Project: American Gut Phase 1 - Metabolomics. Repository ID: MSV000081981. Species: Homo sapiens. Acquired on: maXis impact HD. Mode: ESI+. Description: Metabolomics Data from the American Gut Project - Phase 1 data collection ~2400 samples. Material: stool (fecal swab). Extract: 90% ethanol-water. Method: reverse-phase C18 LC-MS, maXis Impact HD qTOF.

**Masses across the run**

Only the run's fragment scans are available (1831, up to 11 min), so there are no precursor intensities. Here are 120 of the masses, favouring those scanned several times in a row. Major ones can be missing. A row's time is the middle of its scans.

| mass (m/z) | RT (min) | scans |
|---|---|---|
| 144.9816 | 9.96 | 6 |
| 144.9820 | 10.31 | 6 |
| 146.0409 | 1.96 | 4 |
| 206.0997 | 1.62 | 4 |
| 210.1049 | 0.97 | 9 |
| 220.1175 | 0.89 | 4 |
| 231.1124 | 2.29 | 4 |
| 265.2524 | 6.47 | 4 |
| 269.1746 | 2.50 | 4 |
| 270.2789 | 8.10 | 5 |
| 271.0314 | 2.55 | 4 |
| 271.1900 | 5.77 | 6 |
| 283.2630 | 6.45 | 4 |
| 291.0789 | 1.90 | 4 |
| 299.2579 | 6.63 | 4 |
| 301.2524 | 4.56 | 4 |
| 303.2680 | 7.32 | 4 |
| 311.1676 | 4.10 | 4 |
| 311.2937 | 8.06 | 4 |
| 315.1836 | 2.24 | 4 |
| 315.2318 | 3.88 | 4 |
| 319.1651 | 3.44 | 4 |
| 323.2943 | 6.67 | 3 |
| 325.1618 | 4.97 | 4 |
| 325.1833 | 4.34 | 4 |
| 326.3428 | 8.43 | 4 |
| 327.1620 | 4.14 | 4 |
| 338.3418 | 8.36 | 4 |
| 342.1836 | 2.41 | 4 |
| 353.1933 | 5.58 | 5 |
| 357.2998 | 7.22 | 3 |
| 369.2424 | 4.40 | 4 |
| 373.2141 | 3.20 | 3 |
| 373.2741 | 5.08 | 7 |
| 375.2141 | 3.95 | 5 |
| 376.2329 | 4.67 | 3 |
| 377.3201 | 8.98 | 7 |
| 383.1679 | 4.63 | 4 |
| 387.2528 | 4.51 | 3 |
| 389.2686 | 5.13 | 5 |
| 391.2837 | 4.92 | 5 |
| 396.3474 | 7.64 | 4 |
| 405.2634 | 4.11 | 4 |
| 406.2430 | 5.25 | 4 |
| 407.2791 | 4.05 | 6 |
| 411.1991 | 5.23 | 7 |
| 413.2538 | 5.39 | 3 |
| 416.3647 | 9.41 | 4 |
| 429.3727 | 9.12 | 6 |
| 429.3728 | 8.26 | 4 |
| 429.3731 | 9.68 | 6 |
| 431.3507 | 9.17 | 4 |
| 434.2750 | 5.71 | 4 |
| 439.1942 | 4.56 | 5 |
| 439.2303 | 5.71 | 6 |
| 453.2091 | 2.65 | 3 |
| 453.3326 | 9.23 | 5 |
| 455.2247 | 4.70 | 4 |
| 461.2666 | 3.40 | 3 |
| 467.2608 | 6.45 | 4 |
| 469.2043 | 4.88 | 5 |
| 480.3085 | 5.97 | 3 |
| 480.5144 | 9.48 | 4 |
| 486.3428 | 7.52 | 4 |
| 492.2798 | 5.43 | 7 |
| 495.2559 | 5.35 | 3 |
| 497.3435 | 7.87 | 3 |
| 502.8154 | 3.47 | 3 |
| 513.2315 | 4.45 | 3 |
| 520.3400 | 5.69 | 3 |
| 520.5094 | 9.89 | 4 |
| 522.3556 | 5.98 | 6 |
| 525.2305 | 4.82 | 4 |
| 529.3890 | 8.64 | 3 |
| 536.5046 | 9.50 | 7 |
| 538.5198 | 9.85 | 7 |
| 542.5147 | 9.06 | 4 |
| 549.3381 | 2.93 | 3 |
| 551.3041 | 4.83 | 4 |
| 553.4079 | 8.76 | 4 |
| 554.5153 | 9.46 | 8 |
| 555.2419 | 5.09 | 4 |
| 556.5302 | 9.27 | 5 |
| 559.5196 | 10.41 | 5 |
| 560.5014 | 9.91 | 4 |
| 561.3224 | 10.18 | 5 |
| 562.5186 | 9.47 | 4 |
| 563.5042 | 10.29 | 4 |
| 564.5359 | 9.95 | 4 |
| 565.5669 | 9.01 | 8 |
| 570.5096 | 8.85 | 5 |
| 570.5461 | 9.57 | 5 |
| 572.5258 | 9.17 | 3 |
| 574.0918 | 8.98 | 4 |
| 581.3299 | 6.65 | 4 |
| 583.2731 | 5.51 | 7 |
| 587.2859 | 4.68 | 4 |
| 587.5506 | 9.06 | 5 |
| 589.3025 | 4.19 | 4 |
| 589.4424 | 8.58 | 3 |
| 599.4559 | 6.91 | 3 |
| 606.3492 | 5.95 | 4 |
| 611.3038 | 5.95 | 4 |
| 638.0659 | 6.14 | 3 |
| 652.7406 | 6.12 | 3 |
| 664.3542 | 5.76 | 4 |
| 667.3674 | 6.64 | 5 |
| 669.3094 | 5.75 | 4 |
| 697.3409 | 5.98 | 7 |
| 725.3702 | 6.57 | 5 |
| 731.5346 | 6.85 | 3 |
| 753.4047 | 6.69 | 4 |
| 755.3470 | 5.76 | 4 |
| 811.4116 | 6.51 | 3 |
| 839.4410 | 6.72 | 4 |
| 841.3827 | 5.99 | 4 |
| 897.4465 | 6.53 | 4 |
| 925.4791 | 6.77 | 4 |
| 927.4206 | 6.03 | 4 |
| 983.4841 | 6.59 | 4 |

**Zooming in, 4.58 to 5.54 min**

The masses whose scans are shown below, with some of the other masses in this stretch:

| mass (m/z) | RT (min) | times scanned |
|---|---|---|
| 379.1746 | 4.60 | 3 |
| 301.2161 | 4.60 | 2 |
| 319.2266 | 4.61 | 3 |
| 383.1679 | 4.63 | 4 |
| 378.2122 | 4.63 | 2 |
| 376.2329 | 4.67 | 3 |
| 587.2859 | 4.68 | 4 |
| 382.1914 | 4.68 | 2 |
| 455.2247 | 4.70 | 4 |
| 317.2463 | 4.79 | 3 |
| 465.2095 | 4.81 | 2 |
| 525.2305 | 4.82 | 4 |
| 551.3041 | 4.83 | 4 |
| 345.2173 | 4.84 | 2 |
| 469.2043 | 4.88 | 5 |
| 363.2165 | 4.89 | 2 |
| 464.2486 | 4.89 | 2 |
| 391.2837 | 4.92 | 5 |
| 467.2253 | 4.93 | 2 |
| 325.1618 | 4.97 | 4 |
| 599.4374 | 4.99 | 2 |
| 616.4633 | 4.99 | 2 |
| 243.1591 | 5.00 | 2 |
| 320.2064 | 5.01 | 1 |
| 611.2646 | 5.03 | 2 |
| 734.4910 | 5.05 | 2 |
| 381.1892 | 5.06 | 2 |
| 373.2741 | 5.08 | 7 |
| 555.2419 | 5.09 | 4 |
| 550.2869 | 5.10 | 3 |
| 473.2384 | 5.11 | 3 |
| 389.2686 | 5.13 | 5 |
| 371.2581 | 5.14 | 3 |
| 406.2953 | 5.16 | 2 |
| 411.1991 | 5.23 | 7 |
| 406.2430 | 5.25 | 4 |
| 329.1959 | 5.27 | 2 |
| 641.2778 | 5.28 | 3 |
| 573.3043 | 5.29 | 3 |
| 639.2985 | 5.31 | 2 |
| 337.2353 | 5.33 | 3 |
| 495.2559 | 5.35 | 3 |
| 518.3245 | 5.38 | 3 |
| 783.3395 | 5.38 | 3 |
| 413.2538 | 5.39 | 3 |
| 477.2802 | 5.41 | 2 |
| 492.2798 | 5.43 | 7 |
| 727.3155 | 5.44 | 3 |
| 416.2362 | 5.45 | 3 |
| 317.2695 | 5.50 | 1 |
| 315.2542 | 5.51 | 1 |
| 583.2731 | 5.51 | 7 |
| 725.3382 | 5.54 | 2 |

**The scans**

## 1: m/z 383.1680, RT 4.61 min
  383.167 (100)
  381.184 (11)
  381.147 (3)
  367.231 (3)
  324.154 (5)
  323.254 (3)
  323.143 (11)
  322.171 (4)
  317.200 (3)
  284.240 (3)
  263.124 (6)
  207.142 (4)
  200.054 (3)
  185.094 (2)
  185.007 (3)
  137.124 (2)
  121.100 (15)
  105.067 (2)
Ion formula probably C17H28NaO8+. This scan alone may not settle the call.

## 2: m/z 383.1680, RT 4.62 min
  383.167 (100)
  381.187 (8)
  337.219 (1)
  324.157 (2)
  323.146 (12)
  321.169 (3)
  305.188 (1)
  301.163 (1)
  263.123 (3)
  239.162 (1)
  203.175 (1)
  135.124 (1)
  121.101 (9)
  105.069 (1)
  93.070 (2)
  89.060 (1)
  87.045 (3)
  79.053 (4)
Ion formula probably C17H28NaO8+. This scan alone may not settle the call. Estimated probability 0.83.
Annotated peaks:
89.060 C4H9O2+
93.070 C7H9+
105.069 C8H9+
121.101 C9H13+
239.162 C14H23O3+ loss of C3H5NaO5
301.163 C15H25O6+ loss of C2H3NaO2
323.146 C15H24NaO6+ loss of C2H4O2
383.167 C17H28NaO8+ (precursor)

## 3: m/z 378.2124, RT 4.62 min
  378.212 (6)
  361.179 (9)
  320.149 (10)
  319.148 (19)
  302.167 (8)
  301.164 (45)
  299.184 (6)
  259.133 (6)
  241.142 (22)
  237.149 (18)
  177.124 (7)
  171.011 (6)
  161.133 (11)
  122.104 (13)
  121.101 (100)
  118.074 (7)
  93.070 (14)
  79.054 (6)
Composition C17H32NO8+; not identified further. This scan alone may not settle the call. Estimated probability 0.94.
Annotated peaks:
79.054 C6H7+
93.070 C7H9+
121.101 C9H13+
161.133 C12H17+
241.142 C13H21O4+ loss of C4H11NO4
259.133 C16H19O3+
299.184 C16H27O5+ loss of CH5NO3
301.164 C15H25O6+ loss of C2H7NO2
378.212 C17H32NO8+ (precursor)

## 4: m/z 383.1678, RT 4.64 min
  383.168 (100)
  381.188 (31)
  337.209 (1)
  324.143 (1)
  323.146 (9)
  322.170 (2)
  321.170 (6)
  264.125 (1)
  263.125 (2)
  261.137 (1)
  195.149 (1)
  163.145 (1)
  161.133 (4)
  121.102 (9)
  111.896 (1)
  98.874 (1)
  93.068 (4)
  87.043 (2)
Ion formula probably C17H28NaO8+. This scan alone may not settle the call.

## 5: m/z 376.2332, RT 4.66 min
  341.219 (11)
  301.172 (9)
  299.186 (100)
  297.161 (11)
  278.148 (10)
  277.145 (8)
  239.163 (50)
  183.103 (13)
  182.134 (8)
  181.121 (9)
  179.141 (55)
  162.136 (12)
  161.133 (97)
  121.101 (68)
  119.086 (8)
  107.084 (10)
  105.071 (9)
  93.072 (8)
C18H34NO7+; most likely C18H30O7 as [M+NH4]+. No structure assigned. This scan alone may not settle the call. Estimated probability 0.89.
Annotated peaks:
119.086 C9H11+
121.101 C9H13+
161.133 C12H17+
181.121 C11H17O2+ loss of C7H17NO5
183.103 C13H13N+•
239.163 C14H23O3+ loss of C4H11NO4
341.219 C18H31NO5+•

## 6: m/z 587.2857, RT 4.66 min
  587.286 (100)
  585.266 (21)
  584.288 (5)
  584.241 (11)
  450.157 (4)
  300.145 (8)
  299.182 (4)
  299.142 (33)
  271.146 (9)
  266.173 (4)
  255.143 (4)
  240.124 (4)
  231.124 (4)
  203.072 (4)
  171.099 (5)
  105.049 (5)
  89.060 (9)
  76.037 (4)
Ion formula probably C33H39N4O6+. This scan alone may not settle the call.

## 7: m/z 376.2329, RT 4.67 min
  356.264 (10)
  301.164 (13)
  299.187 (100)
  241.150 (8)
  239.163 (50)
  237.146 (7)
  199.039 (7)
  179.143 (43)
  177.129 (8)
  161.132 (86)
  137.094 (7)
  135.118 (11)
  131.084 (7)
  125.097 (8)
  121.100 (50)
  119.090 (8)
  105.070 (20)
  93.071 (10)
C18H34NO7+; most likely C18H30O7 as [M+NH4]+. No structure assigned. This scan alone may not settle the call. Estimated probability 0.89.
Annotated peaks:
105.070 C8H9+
121.100 C9H13+
131.084 C10H11+
161.132 C12H17+
179.143 C12H19O+ loss of C6H15NO6
239.163 C14H23O3+ loss of C4H11NO4
301.164 C15H25O6+ loss of C3H9NO

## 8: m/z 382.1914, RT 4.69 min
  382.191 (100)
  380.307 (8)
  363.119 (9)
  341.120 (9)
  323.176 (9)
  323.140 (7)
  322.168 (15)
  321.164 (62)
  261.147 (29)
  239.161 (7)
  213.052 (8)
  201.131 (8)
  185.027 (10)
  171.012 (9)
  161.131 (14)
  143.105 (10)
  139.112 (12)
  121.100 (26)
Ion formula probably C18H30NaO7+. What was isolated is the M+1 isotope of that ion.

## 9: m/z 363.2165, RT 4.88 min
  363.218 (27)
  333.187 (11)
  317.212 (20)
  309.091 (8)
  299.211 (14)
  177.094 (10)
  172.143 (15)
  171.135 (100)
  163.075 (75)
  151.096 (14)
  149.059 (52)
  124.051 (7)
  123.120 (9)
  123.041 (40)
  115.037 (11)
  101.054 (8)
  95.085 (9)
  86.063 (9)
C21H31O5+; most likely C21H30O5 as [M+H]+. No structure assigned. Some main peaks are unassigned, so the spectrum may be mixed.

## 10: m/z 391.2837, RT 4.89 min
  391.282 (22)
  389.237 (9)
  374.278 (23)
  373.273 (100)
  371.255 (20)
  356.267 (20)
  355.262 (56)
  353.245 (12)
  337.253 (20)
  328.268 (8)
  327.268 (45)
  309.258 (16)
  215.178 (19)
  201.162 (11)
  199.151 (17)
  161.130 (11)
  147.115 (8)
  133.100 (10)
C24H38O4, [M+H]+: 12-Ketolithocholic acid or an isomer (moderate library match). C1CC2C(CC(=O)C3(C)C(C(C)CCC(=O)O)CCC23)C2(C)CCC(O)CC12. Compound class: Steroids and steroid derivatives.
Annotated peaks:
201.162 C15H21+ loss of C9H18O4
215.178 C16H23+ loss of C8H16O4
309.258 C23H33+
327.268 C23H35O+ loss of CH2O2 + H2O
337.253 C24H33O+ loss of 3 H2O
355.262 C24H35O2+ loss of 2 H2O
373.273 C24H37O3+ loss of H2O
391.282 C24H39O4+ (precursor)

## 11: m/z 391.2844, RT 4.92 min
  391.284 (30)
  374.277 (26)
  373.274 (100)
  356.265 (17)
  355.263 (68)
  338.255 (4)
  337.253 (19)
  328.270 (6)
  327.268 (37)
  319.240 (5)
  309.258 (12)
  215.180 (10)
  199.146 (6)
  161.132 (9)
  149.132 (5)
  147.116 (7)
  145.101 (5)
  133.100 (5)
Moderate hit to 12-Ketolithocholic acid, CC(CCC(=O)O)C1CCC2C3CCC4CC(O)CCC4(C)C3CC(=O)C12C; C24H38O4 as [M+H]+. The formula is firmer than the structure. Compound class: Lipids and lipid-like molecules > Steroids and steroid derivatives.
Annotated peaks:
133.100 C10H13+
145.101 C11H13+
147.116 C11H15+
149.132 C11H17+
161.132 C12H17+
199.146 C15H19+ loss of C9H20O4
215.180 C16H23+ loss of C8H16O4
309.258 C23H33+
319.240 C24H31+
327.268 C23H35O+ loss of CH2O2 + H2O
355.263 C24H35O2+ loss of 2 H2O
373.274 C24H37O3+ loss of H2O
391.284 C24H39O4+ (precursor)

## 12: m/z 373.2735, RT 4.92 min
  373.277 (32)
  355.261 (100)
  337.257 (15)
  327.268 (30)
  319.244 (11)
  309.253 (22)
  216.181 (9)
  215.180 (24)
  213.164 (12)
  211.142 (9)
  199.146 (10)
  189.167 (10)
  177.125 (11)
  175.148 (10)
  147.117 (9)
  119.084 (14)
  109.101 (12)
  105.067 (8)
Composition C24H37O3+; not identified further. Estimated probability 1.00.
Annotated peaks:
109.101 C8H13+
175.148 C13H19+ loss of C11H18O3
213.164 C16H21+ loss of C8H16O3
327.268 C23H35O+ loss of CH2O2
355.261 C24H35O2+ loss of H2O
373.277 C24H37O3+ (precursor)

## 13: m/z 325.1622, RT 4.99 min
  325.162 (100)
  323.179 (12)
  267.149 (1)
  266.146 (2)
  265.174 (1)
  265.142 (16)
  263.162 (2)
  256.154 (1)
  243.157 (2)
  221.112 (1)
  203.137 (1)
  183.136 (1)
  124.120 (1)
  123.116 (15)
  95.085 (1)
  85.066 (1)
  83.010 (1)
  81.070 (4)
C15H26NaO6+; most likely C15H26O6 as [M+Na]+. No structure assigned. Estimated probability 0.97.
Annotated peaks:
81.070 C6H9+
83.010 C2H4NaO2+
95.085 C7H11+
123.116 C9H15+
183.136 C9H20NaO2+ loss of C6H6O4
243.157 C11H24NaO4+ loss of C4H2O2
263.162 C14H24NaO3+ loss of CH2O3
265.142 C15H21O4+
325.162 C15H26NaO6+ (precursor)
Ranked candidates for C15H26O6 [M+Na]+:
0.08 2,2-bis(acetyloxymethyl)heptyl acetate, CCCCCC(COC(C)=O)(COC(C)=O)COC(C)=O
0.08 (3,6-diacetyloxy-2,4-dimethylheptyl) acetate, CC(=O)OCC(C)C(OC(C)=O)C(C)CC(C)OC(C)=O
0.84 something else

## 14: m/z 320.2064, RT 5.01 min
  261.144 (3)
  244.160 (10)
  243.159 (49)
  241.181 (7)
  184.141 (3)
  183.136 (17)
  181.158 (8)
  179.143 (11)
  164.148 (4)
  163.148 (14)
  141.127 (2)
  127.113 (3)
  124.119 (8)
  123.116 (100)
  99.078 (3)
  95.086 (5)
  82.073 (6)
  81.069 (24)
Comes out with scan 13, and the two masses fit one molecule, C15H26O6, as [M+Na]+ there and [M+NH4]+ here. The ion is then C15H30NO6+.
Annotated peaks:
81.069 C6H9+
95.086 C7H11+
123.116 C9H15+ loss of C6H15NO6
163.148 C12H19+
179.143 C12H19O+
181.158 C12H21O+ loss of C3H9NO5
183.136 C11H19O2+ loss of C4H11NO4
243.159 C13H23O4+ loss of C2H7NO2

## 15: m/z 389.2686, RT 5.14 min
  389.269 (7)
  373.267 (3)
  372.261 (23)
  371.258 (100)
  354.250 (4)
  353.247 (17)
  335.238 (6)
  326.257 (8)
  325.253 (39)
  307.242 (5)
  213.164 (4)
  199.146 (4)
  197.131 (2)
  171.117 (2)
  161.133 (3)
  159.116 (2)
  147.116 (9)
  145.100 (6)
Composition C24H37O4+; not identified further. Estimated probability 1.00. Class: Steroids and steroid derivatives.
Annotated peaks:
145.100 C11H13+
147.116 C11H15+
307.242 C23H31+
325.253 C23H33O+ loss of CH2O2 + H2O
353.247 C24H33O2+ loss of 2 H2O
371.258 C24H35O3+ loss of H2O
389.269 C24H37O4+ (precursor)

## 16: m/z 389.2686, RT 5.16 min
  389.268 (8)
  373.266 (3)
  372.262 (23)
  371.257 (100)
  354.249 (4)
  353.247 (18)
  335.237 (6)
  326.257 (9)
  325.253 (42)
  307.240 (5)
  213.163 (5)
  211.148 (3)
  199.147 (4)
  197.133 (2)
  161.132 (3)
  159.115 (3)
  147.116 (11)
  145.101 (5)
Composition C24H37O4+; not identified further. Estimated probability 1.00. Class: Steroids and steroid derivatives.
Annotated peaks:
145.101 C11H13+
147.116 C11H15+
213.163 C16H21+ loss of C8H16O4
307.240 C23H31+
325.253 C23H33O+ loss of CH2O2 + H2O
335.237 C24H31O+ loss of 3 H2O
353.247 C24H33O2+ loss of 2 H2O
371.257 C24H35O3+ loss of H2O
389.268 C24H37O4+ (precursor)

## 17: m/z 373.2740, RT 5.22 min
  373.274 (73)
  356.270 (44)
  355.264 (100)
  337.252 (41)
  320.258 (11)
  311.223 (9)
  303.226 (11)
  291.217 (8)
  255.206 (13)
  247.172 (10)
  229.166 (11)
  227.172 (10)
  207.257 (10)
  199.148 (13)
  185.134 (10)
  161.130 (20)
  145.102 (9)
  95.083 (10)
Composition C24H37O3+; not identified further. Estimated probability 1.00.
Annotated peaks:
199.148 C15H19+ loss of C9H18O3
337.252 C24H33O+ loss of 2 H2O
355.264 C24H35O2+ loss of H2O
356.270 C24H36O2+•
373.274 C24H37O3+ (precursor)

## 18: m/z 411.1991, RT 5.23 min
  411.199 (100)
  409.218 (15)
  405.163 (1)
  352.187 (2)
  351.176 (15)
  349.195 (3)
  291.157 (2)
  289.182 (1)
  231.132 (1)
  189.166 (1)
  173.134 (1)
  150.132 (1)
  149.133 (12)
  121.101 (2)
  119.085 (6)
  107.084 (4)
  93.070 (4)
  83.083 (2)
C19H32NaO8+; most likely C19H32O8 as [M+Na]+. No structure assigned. Estimated probability 0.96. Class: Carboxylic acids and derivatives.
Annotated peaks:
93.070 C7H9+
107.084 C8H11+
119.085 C9H11+
121.101 C9H13+
149.133 C11H17+
291.157 C17H23O4+
351.176 C17H28NaO6+ loss of C2H4O2
352.187 C19H28O6+•
411.199 C19H32NaO8+ (precursor)

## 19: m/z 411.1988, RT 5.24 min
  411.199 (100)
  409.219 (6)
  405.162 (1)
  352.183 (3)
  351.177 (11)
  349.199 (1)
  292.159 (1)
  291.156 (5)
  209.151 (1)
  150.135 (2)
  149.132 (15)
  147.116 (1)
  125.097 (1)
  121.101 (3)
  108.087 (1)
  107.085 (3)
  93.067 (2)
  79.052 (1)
C19H32NaO8+; most likely C19H32O8 as [M+Na]+. No structure assigned. Estimated probability 0.99. Class: Carboxylic acids and derivatives.
Annotated peaks:
107.085 C8H11+
121.101 C9H13+
149.132 C11H17+
209.151 C11H22NaO2+
291.156 C15H24NaO4+ loss of C4H8O4
351.177 C17H28NaO6+ loss of C2H4O2
411.199 C19H32NaO8+ (precursor)

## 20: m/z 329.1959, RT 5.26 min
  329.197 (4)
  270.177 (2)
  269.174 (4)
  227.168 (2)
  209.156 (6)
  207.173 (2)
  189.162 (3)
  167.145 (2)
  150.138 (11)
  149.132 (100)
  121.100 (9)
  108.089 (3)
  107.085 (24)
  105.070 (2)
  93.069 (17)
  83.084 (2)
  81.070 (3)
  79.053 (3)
C17H29O6+; most likely C17H28O6 as [M+H]+. No structure assigned. Estimated probability 0.90. Class: Carboxylic acids and derivatives.
Annotated peaks:
93.069 C7H9+
107.085 C8H11+
121.100 C9H13+
149.132 C11H17+ loss of C6H12O6
329.197 C17H29O6+ (precursor)

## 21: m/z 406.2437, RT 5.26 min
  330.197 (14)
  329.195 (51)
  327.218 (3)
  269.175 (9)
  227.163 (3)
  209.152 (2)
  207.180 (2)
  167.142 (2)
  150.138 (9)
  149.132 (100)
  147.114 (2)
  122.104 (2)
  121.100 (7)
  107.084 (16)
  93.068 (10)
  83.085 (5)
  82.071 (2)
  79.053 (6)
Elutes with scan 18, and together they fit one molecule, C19H32O8, as [M+Na]+ there and [M+NH4]+ here. So this ion is probably C19H36NO8+.
Annotated peaks:
83.085 C6H11+
107.084 C8H11+
149.132 C11H17+
269.175 C15H25O4+ loss of C4H11NO4
329.195 C17H29O6+ loss of C2H7NO2

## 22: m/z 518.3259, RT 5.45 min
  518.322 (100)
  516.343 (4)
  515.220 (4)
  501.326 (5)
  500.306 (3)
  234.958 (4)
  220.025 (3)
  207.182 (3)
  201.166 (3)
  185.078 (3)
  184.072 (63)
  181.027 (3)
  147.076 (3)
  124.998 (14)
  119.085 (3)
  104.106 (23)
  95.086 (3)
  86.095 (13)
Level 3: LPC 18:3 | C26H48NO7P | [M+H]+.
Annotated peaks:
86.095 C5H12N+
104.106 C5H14NO+
119.085 C9H11+
184.072 C5H15NO4P+
518.322 C26H49NO7P+ (precursor)

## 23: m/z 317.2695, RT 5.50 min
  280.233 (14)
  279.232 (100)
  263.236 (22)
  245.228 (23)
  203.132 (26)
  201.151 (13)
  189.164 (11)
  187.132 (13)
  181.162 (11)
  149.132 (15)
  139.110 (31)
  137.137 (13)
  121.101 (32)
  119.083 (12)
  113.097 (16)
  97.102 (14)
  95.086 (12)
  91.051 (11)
Ion formula probably C18H37O4+.

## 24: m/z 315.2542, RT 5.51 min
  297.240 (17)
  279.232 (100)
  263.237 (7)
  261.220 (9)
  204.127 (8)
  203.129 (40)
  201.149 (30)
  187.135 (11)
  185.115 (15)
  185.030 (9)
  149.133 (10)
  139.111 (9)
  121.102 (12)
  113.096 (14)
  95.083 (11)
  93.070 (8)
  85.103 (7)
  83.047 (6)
C18H35O4+; most likely C18H34O4 as [M+H]+. No structure assigned. Estimated probability 0.93.
Annotated peaks:
93.070 C7H9+
113.096 C7H13O+
121.102 C9H13+
139.111 C9H15O+ loss of C9H20O3
261.220 C18H29O+ loss of 3 H2O
279.232 C18H31O2+ loss of 2 H2O
297.240 C18H33O3+ loss of H2O
Ranked candidates for C18H34O4 [M+H]+:
0.11 CCCCCCC(O)CC(=O)CCCCCCCCC(=O)O (in silico)
0.89 something else

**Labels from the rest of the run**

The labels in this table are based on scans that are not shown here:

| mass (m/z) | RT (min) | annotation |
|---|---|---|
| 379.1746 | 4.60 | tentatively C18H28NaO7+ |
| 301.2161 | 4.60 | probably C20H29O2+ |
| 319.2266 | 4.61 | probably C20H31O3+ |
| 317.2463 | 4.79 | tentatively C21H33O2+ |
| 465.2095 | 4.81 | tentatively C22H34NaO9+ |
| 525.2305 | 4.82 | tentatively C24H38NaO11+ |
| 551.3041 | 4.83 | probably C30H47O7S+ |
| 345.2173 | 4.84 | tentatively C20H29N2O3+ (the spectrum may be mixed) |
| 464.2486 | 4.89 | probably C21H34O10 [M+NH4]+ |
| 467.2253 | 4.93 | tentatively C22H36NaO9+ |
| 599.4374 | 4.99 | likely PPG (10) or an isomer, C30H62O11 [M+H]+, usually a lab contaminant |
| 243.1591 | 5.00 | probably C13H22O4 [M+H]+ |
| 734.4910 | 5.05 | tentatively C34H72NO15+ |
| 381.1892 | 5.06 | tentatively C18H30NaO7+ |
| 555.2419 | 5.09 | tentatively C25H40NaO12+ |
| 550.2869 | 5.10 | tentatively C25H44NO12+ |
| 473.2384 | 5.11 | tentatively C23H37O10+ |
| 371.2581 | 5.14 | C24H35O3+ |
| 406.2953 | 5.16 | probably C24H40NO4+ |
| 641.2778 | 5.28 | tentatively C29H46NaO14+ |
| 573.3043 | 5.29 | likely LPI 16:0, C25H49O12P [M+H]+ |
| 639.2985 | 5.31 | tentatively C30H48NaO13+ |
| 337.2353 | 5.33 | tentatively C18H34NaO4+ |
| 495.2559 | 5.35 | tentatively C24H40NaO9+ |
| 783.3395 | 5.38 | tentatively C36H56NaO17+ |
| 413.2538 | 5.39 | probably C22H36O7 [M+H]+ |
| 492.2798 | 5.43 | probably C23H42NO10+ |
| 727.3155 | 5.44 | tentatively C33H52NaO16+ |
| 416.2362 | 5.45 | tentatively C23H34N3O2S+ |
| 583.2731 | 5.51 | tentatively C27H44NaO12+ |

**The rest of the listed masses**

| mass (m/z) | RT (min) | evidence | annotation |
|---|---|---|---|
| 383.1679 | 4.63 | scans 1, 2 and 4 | tentatively C17H28NaO8+ |
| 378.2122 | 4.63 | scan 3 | probably C17H32NO8+ |
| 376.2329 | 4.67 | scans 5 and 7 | probably C18H30O7 [M+NH4]+ |
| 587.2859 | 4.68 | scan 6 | tentatively C33H39N4O6+ |
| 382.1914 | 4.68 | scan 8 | perhaps an isotope peak of C18H30NaO7+ |
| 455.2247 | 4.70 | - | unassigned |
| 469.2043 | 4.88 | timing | probably [M+Na]+ of the molecule that gives 464.2486 (C21H34O10) |
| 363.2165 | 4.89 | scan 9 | probably C21H30O5 [M+H]+ (the spectrum may be mixed) |
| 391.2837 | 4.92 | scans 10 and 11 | tentatively 12-Ketolithocholic acid or an isomer, C24H38O4 [M+H]+ |
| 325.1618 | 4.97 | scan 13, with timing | probably [M+Na]+ of the molecule that gives 320.2064 (C15H26O6) |
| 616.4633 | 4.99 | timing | probably [M+NH4]+ of the molecule that gives 599.4374 (likely PPG (10) or an isomer), usually a lab contaminant |
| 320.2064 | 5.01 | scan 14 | probably C15H26O6 [M+NH4]+ |
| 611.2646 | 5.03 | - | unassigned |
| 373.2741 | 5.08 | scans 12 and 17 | C24H37O3+ |
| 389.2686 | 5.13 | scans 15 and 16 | C24H37O4+ |
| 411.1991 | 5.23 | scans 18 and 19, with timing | probably [M+Na]+ of the molecule that gives 406.2430 (C19H32O8) |
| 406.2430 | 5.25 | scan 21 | probably C19H32O8 [M+NH4]+ |
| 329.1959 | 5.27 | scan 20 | probably C17H28O6 [M+H]+ |
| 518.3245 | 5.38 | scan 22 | LPC 18:3, C26H48NO7P [M+H]+ |
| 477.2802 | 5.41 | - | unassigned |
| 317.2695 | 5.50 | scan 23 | tentatively C18H37O4+ |
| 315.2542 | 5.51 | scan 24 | probably C18H34O4 [M+H]+ |
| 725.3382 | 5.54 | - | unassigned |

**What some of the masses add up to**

- At 4.89 min, 2 masses probably come from one molecule, C21H34O10: 464.2486 [M+NH4]+ and 469.2043 [M+Na]+.
- At 4.99 min, 2 masses probably come from one molecule, likely PPG (10) or an isomer (C30H62O11), usually a lab contaminant: 599.4374 [M+H]+ and 616.4633 [M+NH4]+.
- At 5.01 min, 2 masses probably come from one molecule, C15H26O6: 320.2064 [M+NH4]+ and 325.1618 [M+Na]+.
- At 5.25 min, 2 masses probably come from one molecule, C19H32O8: 406.2430 [M+NH4]+ and 411.1991 [M+Na]+.